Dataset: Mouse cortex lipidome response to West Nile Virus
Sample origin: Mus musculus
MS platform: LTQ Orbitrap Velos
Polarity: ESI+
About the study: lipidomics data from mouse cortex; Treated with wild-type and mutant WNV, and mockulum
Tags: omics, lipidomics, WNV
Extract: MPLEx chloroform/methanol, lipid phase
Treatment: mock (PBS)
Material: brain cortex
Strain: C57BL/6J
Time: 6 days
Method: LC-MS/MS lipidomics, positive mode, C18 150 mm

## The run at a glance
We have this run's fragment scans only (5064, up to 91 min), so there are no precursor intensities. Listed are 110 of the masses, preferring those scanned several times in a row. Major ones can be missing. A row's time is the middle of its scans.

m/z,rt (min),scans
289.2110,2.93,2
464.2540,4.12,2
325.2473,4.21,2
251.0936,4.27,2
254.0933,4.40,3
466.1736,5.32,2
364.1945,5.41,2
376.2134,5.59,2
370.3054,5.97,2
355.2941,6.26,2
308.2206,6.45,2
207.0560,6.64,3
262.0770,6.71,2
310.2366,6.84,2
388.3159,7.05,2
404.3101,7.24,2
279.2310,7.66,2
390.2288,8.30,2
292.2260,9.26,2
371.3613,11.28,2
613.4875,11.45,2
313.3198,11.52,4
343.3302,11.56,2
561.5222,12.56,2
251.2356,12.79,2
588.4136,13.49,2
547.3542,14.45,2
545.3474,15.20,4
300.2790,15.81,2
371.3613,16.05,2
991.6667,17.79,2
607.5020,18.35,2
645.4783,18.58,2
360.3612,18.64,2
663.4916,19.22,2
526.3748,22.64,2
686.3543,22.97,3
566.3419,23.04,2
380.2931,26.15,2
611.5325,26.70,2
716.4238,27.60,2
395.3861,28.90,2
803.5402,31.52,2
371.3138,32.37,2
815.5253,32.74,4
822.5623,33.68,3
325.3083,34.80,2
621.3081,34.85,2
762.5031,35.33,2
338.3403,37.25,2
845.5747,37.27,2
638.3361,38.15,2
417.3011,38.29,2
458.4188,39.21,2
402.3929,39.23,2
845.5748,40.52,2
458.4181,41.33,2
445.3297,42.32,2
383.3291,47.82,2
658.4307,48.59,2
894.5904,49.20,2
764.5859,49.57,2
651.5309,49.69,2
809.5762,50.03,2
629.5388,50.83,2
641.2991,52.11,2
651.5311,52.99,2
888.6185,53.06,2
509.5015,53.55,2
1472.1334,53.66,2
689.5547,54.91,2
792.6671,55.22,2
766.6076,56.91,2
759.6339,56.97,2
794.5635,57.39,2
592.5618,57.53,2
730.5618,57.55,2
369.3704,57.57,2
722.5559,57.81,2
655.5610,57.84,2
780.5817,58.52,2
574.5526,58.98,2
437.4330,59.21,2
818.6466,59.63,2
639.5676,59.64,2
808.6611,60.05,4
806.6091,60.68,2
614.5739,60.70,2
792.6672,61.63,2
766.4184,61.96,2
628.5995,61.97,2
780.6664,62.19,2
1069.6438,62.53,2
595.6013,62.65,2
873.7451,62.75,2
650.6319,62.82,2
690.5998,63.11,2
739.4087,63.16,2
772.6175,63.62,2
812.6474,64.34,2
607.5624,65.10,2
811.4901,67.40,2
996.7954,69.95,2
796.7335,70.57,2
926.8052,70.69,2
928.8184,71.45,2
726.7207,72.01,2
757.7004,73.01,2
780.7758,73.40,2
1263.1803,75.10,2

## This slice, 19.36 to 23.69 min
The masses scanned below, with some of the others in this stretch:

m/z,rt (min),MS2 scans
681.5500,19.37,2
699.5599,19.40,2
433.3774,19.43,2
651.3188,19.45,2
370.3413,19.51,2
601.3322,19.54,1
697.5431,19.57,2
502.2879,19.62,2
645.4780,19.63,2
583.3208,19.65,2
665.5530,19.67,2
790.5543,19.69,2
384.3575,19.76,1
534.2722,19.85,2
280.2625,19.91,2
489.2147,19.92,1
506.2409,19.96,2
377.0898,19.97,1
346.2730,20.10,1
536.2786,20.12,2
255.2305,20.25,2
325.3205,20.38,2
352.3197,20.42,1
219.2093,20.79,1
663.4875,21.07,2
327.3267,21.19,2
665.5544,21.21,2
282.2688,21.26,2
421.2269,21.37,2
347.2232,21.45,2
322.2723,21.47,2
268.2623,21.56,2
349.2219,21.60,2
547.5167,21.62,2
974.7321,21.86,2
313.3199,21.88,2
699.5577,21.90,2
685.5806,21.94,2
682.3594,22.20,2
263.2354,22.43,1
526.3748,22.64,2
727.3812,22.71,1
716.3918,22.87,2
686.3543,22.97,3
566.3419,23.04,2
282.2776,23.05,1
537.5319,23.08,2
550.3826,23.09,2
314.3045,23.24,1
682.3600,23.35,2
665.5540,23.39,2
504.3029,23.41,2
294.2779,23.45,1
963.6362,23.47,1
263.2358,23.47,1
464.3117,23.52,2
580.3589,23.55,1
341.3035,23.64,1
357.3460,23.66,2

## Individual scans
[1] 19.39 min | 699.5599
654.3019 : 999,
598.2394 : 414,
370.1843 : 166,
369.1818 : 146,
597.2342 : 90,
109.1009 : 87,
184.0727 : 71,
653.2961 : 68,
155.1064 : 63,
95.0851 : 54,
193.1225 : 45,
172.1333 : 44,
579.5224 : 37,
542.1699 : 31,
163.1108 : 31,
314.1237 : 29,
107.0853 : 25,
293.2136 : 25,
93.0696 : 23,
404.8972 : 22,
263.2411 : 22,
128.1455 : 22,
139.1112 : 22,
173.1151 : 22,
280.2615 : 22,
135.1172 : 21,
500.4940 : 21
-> By mass alone: 155.1064 C9H15O2+, 109.1009 C8H13+, 95.0851 C7H11+. Formula: undetermined. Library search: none.

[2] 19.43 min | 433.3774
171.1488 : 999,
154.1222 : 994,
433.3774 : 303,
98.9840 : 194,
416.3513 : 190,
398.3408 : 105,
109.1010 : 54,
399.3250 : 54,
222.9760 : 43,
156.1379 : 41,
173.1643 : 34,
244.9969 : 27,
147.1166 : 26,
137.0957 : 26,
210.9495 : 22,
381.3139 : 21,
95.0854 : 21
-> Tentative composition C27H49N2O2+.
Assigned peaks:
- 109.1010 C8H13+
- 154.1222 C9H16NO+
- 156.1379 C9H18NO+
- 171.1488 C9H19N2O+
- 398.3408 C27H44NO+ (loss of H2O + NH3)
- 416.3513 C27H46NO2+ (loss of NH3)
- 433.3774 C27H49N2O2+ (precursor)

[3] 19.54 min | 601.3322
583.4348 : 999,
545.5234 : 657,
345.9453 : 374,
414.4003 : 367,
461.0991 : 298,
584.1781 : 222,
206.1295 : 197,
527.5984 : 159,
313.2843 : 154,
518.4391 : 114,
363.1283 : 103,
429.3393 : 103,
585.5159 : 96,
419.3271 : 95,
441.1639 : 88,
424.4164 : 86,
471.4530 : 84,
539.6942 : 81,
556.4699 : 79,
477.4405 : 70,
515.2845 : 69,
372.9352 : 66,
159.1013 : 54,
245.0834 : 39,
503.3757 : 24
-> Ion formula C27H54O12P+; adduct and structure open. Another ion of the same compound would help confirm this.

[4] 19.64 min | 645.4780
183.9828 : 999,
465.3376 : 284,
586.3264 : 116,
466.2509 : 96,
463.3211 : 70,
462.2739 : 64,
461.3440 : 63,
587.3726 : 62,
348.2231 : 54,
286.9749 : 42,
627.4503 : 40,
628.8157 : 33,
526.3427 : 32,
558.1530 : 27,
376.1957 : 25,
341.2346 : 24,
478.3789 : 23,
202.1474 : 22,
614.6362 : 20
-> Tentative composition C36H66N2NaO6+. A better scan would help confirm this. Some main peaks are unassigned, so the spectrum may be mixed.

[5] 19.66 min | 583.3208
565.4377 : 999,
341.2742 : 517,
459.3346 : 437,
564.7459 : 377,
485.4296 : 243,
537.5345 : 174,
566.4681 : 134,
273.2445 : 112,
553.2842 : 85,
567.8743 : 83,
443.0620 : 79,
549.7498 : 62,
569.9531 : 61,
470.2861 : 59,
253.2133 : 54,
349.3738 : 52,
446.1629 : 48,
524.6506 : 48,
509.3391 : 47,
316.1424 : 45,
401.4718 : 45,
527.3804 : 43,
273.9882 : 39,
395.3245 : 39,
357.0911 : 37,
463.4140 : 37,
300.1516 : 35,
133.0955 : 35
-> Tentative composition C27H52O11P+. A better scan would help confirm this.

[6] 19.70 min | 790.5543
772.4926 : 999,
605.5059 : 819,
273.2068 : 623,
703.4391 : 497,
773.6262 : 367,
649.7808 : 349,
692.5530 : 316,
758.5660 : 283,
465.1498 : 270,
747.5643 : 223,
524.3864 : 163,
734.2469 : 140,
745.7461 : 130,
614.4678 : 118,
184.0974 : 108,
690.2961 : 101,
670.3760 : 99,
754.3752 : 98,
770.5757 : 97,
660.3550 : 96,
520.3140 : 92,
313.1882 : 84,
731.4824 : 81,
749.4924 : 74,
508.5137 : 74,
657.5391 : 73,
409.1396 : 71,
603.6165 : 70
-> Tentative composition C42H81NO10P+. A better scan would help confirm this.

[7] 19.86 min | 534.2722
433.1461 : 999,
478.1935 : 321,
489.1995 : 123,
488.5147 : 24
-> Tentative composition C34H36N3O3+. A better scan would help confirm this.

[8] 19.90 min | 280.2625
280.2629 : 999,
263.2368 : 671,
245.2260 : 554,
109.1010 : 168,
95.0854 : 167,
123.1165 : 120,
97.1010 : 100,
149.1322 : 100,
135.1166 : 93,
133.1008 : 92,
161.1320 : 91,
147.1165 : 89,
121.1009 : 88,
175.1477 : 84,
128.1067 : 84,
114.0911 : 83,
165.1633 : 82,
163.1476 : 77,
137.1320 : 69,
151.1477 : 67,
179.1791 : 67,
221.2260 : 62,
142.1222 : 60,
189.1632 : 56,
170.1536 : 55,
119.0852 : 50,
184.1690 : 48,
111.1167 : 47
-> Likely the lipid FA 18:2 amide (C18H33NO, [M+H]+).
Assigned peaks:
- 95.0854 C7H11+ (loss of C11H23NO)
- 97.1010 C7H13+ (loss of C11H21NO)
- 109.1010 C8H13+ (loss of C10H21NO)
- 111.1167 C8H15+ (loss of C10H19NO)
- 114.0911 C6H12NO+ (loss of C12H22)
- 119.0852 C9H11+
- 121.1009 C9H13+ (loss of C9H21NO)
- 123.1165 C9H15+ (loss of C9H19NO)
- 128.1067 C7H14NO+ (loss of C11H20)
- 133.1008 C10H13+
- 135.1166 C10H15+ (loss of C8H19NO)
- 137.1320 C10H17+ (loss of C8H17NO)
- 142.1222 C8H16NO+ (loss of C10H18)
- 147.1165 C11H15+
- 149.1322 C11H17+ (loss of C7H17NO)
- 151.1477 C11H19+ (loss of C7H15NO)
- 163.1476 C12H19+ (loss of C6H15NO)
- 165.1633 C12H21+ (loss of C6H13NO)
- 170.1536 C10H20NO+ (loss of C8H14)
- 179.1791 C13H23+ (loss of C5H11NO)
- 184.1690 C11H22NO+ (loss of C7H12)
- 221.2260 C16H29+ (loss of C2H5NO)
- 245.2260 C18H29+ (loss of H2O + NH3)
- 263.2368 C18H31O+ (loss of NH3)
- 280.2629 C18H34NO+ (precursor)

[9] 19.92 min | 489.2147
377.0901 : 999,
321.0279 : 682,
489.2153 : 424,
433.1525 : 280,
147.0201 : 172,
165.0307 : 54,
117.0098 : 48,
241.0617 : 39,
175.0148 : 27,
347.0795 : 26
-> Losses from the precursor: C4H8 to 433.1525. Formula candidates: C23H39O7P2+, score 0.26. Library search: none.

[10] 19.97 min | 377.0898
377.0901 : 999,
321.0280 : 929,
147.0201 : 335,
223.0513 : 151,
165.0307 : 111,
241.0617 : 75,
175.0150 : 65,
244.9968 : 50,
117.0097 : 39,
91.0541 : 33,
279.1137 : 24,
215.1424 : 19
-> Reads as metal adduct ion.

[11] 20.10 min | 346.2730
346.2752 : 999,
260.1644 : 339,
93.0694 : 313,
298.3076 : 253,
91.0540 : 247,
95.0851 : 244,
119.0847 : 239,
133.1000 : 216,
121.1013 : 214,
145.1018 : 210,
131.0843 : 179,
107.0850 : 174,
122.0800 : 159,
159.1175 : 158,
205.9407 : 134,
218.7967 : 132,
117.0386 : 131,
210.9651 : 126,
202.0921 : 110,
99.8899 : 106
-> Ion formula C22H36NO2+; adduct and structure open.
Assigned peaks:
- 91.0540 C7H7+
- 93.0694 C7H9+
- 95.0851 C7H11+
- 107.0850 C8H11+
- 119.0847 C9H11+
- 121.1013 C9H13+
- 131.0843 C10H11+
- 133.1000 C10H13+
- 145.1018 C11H13+
- 260.1644 C16H22NO2+ (loss of C6H14)
- 346.2752 C22H36NO2+ (precursor)
Ranked candidates for C22H35NO2 [M+H]+:
- Himbacine, CC1OC(=O)C2CC3CCCCC3C(C=CC3CCCC(C)N3C)C12, p=13%
- Dihydroatisine, C=C1C2CCC3(CCC4C5(C)CCCC4(CN(CCO)C5)C3C2)C1O, p=5%
- something else, p=82%

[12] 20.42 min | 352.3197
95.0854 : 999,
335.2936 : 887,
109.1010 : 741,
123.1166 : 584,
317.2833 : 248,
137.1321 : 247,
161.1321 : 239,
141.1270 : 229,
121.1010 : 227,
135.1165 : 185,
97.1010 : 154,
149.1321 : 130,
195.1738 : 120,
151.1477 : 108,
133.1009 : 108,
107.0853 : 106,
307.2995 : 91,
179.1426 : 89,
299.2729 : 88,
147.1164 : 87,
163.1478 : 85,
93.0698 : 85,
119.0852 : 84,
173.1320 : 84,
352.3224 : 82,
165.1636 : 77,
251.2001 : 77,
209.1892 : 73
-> Ion formula C22H42NO2+; adduct and structure open.
Assigned peaks:
- 93.0698 C7H9+
- 95.0854 C7H11+
- 97.1010 C7H13+
- 107.0853 C8H11+
- 109.1010 C8H13+
- 119.0852 C9H11+
- 121.1010 C9H13+
- 123.1166 C9H15+
- 133.1009 C10H13+
- 135.1165 C10H15+
- 137.1321 C10H17+
- 141.1270 C9H17O+
- 147.1164 C11H15+
- 149.1321 C11H17+
- 151.1477 C11H19+
- 161.1321 C12H17+
- 163.1478 C12H19+ (loss of C10H23NO2)
- 165.1636 C12H21+ (loss of C10H21NO2)
- 173.1320 C13H17+
- 179.1426 C12H19O+ (loss of C10H23NO)
- 195.1738 C13H23O+ (loss of C9H19NO)
- 209.1892 C14H25O+ (loss of C8H17NO)
- 251.2001 C16H27O2+ (loss of C6H15N)
- 299.2729 C22H35+ (loss of 2 H2O + NH3)
- 307.2995 C21H39O+ (loss of CH3NO)
- 317.2833 C22H37O+ (loss of H2O + NH3)
- 335.2936 C22H39O2+ (loss of NH3)
- 352.3224 C22H42NO2+ (precursor)

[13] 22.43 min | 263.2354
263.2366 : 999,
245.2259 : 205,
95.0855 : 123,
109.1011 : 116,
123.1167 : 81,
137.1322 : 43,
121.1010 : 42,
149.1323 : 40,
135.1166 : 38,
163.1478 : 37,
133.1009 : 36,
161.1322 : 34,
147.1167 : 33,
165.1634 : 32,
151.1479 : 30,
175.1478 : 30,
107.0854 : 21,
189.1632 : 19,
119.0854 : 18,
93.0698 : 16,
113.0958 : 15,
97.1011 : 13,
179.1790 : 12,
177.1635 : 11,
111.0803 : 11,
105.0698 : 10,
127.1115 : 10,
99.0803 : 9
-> Ion formula C18H31O+; adduct and structure open. Class: Fatty Acyls.
Assigned peaks:
- 93.0698 C7H9+ (loss of C11H22O)
- 95.0855 C7H11+ (loss of C11H20O)
- 97.1011 C7H13+ (loss of C11H18O)
- 99.0803 C6H11O+ (loss of C12H20)
- 105.0698 C8H9+ (loss of C10H22O)
- 107.0854 C8H11+ (loss of C10H20O)
- 109.1011 C8H13+ (loss of C10H18O)
- 111.0803 C7H11O+ (loss of C11H20)
- 113.0958 C7H13O+ (loss of C11H18)
- 119.0854 C9H11+ (loss of C9H20O)
- 121.1010 C9H13+ (loss of C9H18O)
- 123.1167 C9H15+ (loss of C9H16O)
- 127.1115 C8H15O+ (loss of C10H16)
- 133.1009 C10H13+ (loss of C8H18O)
- 135.1166 C10H15+ (loss of C8H16O)
- 137.1322 C10H17+ (loss of C8H14O)
- 147.1167 C11H15+ (loss of C7H16O)
- 149.1323 C11H17+ (loss of C7H14O)
- 151.1479 C11H19+ (loss of C7H12O)
- 161.1322 C12H17+ (loss of C6H14O)
- 163.1478 C12H19+ (loss of C6H12O)
- 165.1634 C12H21+ (loss of C6H10O)
- 175.1478 C13H19+ (loss of C5H12O)
- 177.1635 C13H21+ (loss of C5H10O)
- 179.1790 C13H23+ (loss of C5H8O)
- 189.1632 C14H21+ (loss of C4H10O)
- 245.2259 C18H29+ (loss of H2O)
- 263.2366 C18H31O+ (precursor)

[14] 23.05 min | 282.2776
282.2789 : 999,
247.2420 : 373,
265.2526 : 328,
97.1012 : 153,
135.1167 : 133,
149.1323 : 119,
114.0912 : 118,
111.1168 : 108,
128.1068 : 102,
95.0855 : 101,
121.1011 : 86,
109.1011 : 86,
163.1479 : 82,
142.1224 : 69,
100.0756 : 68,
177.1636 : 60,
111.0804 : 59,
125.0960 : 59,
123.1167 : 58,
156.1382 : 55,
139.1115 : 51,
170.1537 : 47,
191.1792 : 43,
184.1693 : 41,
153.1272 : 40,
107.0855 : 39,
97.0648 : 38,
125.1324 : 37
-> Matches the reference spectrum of FA 18:1 amide: C18H35NO, ion [M+H]+. (fatty acid amide).
Assigned peaks:
- 95.0855 C7H11+ (loss of C11H25NO)
- 97.0648 C6H9O+ (loss of C12H27N)
- 97.1012 C7H13+ (loss of C11H23NO)
- 100.0756 C5H10NO+ (loss of C13H26)
- 107.0855 C8H11+
- 109.1011 C8H13+ (loss of C10H23NO)
- 111.0804 C7H11O+ (loss of C11H25N)
- 111.1168 C8H15+ (loss of C10H21NO)
- 114.0912 C6H12NO+ (loss of C12H24)
- 121.1011 C9H13+
- 123.1167 C9H15+ (loss of C9H21NO)
- 125.0960 C8H13O+ (loss of C10H23N)
- 125.1324 C9H17+ (loss of C9H19NO)
- 128.1068 C7H14NO+ (loss of C11H22)
- 135.1167 C10H15+
- 139.1115 C9H15O+ (loss of C9H21N)
- 142.1224 C8H16NO+ (loss of C10H20)
- 149.1323 C11H17+
- 153.1272 C10H17O+ (loss of C8H19N)
- 156.1382 C9H18NO+ (loss of C9H18)
- 170.1537 C10H20NO+ (loss of C8H16)
- 184.1693 C11H22NO+ (loss of C7H14)
- 247.2420 C18H31+ (loss of H2O + NH3)
- 265.2526 C18H33O+ (loss of NH3)
- 282.2789 C18H36NO+ (precursor)

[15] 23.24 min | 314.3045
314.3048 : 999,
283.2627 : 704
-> Ion formula C19H40NO2+; adduct and structure open.
Assigned peaks:
- 283.2627 C18H35O2+ (loss of CH5N)
- 314.3048 C19H40NO2+ (precursor)

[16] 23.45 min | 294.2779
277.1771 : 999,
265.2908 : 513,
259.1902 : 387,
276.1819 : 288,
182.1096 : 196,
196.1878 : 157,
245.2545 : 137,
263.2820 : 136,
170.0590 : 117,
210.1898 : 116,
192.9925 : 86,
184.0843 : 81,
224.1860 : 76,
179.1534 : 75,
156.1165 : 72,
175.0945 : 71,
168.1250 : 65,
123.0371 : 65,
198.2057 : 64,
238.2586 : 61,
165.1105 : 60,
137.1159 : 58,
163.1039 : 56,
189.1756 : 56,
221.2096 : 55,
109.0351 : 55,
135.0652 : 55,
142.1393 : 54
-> Tentative composition C19H36NO+. A better scan would help confirm this. Some main peaks are unassigned, so the spectrum may be mixed.

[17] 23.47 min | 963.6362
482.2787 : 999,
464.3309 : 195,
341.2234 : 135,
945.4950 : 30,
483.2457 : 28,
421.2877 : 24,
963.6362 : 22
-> Ion formula C46H97N2O14P2+; adduct and structure open. A better scan would help confirm this.
Assigned peaks:
- 341.2234 C19H34O3P+
- 464.3309 C34H42N+
- 963.6362 C46H97N2O14P2+ (precursor)

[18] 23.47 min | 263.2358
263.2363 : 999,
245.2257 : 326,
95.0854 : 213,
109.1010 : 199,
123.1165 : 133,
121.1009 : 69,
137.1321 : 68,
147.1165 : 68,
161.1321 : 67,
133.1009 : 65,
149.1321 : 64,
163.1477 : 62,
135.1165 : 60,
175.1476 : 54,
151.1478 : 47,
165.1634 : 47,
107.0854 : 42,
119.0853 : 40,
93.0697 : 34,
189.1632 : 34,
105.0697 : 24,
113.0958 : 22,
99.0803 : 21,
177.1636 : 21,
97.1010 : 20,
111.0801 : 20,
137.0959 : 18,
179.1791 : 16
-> Ion formula C18H31O+; adduct and structure open. Class: Fatty Acyls.
Assigned peaks:
- 93.0697 C7H9+ (loss of C11H22O)
- 95.0854 C7H11+ (loss of C11H20O)
- 97.1010 C7H13+ (loss of C11H18O)
- 99.0803 C6H11O+ (loss of C12H20)
- 105.0697 C8H9+ (loss of C10H22O)
- 107.0854 C8H11+ (loss of C10H20O)
- 109.1010 C8H13+ (loss of C10H18O)
- 111.0801 C7H11O+ (loss of C11H20)
- 113.0958 C7H13O+ (loss of C11H18)
- 119.0853 C9H11+ (loss of C9H20O)
- 121.1009 C9H13+ (loss of C9H18O)
- 123.1165 C9H15+ (loss of C9H16O)
- 133.1009 C10H13+ (loss of C8H18O)
- 135.1165 C10H15+ (loss of C8H16O)
- 137.0959 C9H13O+ (loss of C9H18)
- 137.1321 C10H17+ (loss of C8H14O)
- 147.1165 C11H15+ (loss of C7H16O)
- 149.1321 C11H17+ (loss of C7H14O)
- 151.1478 C11H19+ (loss of C7H12O)
- 161.1321 C12H17+ (loss of C6H14O)
- 163.1477 C12H19+ (loss of C6H12O)
- 165.1634 C12H21+ (loss of C6H10O)
- 175.1476 C13H19+ (loss of C5H12O)
- 177.1636 C13H21+ (loss of C5H10O)
- 179.1791 C13H23+ (loss of C5H8O)
- 189.1632 C14H21+ (loss of C4H10O)
- 245.2257 C18H29+ (loss of H2O)
- 263.2363 C18H31O+ (precursor)

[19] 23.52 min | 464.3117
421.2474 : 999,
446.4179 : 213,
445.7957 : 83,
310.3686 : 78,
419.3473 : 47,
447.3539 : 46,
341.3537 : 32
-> Ion formula C23H47NO6P+; adduct and structure open. A better scan would help confirm this. Some main peaks are unassigned, so the spectrum may be mixed.

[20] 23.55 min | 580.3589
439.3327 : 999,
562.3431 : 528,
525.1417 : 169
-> Tentative composition C28H55NO9P+.
Assigned peaks:
- 439.3327 C26H48O3P+ (loss of C2H7NO6)

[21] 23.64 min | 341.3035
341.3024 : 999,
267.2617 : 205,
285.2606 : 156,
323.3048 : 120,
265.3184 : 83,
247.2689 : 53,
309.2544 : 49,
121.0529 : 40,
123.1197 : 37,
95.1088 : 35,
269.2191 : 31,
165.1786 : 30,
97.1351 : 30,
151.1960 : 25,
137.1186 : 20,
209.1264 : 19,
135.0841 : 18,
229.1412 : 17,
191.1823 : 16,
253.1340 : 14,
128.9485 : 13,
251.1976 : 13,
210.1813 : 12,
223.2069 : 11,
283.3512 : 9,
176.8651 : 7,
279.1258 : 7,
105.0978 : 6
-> Ion formula C21H41O3+; adduct and structure open. A better scan would help confirm this.

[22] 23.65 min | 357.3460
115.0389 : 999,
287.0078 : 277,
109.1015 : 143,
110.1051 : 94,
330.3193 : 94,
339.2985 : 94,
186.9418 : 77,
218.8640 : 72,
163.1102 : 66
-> By mass alone: 115.0389 C5H7O3+, 109.1015 C8H13+. Formula: undetermined. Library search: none.

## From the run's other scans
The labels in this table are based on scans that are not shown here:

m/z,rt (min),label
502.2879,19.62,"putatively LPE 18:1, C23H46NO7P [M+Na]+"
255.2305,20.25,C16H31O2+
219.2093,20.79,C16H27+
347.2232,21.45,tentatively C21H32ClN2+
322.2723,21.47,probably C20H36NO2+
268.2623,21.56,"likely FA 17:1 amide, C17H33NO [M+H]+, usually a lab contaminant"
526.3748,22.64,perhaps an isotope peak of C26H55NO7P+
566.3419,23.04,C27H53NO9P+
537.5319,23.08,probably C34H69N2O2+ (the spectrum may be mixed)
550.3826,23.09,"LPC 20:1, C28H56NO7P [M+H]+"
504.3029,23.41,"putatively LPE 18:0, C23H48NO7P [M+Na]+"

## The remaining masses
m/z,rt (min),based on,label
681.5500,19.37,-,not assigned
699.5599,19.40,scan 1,not assigned
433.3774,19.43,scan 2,tentatively C27H49N2O2+
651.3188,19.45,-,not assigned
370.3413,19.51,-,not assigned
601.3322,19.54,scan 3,probably C27H54O12P+
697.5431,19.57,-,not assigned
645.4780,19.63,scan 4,tentatively C36H66N2NaO6+ (the spectrum may be mixed)
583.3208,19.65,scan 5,tentatively C27H52O11P+
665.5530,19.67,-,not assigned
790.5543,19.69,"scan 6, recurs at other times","tentatively C42H81NO10P+ (perhaps background, or a peak's tail)"
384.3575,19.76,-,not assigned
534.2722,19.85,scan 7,tentatively C34H36N3O3+
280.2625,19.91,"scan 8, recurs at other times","likely FA 18:2 amide, C18H33NO [M+H]+ (perhaps background, or a peak's tail)"
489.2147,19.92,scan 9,not assigned
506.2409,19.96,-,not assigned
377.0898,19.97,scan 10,probably a metal adduct ion
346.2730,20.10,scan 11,C22H36NO2+
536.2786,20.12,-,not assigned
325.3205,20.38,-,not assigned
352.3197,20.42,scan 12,C22H42NO2+
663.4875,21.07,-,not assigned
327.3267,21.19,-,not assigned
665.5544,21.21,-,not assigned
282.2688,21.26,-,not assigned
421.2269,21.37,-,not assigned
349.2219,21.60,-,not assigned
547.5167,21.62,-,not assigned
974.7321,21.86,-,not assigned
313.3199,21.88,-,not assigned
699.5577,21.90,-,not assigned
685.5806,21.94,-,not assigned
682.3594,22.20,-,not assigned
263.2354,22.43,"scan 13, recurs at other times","C18H31O+ (perhaps background, or a peak's tail)"
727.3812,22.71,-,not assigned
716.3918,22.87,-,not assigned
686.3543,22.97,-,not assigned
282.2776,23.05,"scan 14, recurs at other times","putatively FA 18:1 amide, C18H35NO [M+H]+, usually a lab contaminant (perhaps background, or a peak's tail)"
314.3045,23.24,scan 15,C19H40NO2+
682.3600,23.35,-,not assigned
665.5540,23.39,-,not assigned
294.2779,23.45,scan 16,tentatively C19H36NO+ (the spectrum may be mixed)
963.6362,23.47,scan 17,probably C46H97N2O14P2+
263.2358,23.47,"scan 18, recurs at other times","C18H31O+ (perhaps background, or a peak's tail)"
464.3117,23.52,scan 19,probably C23H47NO6P+ (the spectrum may be mixed)
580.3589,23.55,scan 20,tentatively C28H55NO9P+
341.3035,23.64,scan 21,probably C21H41O3+
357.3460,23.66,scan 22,not assigned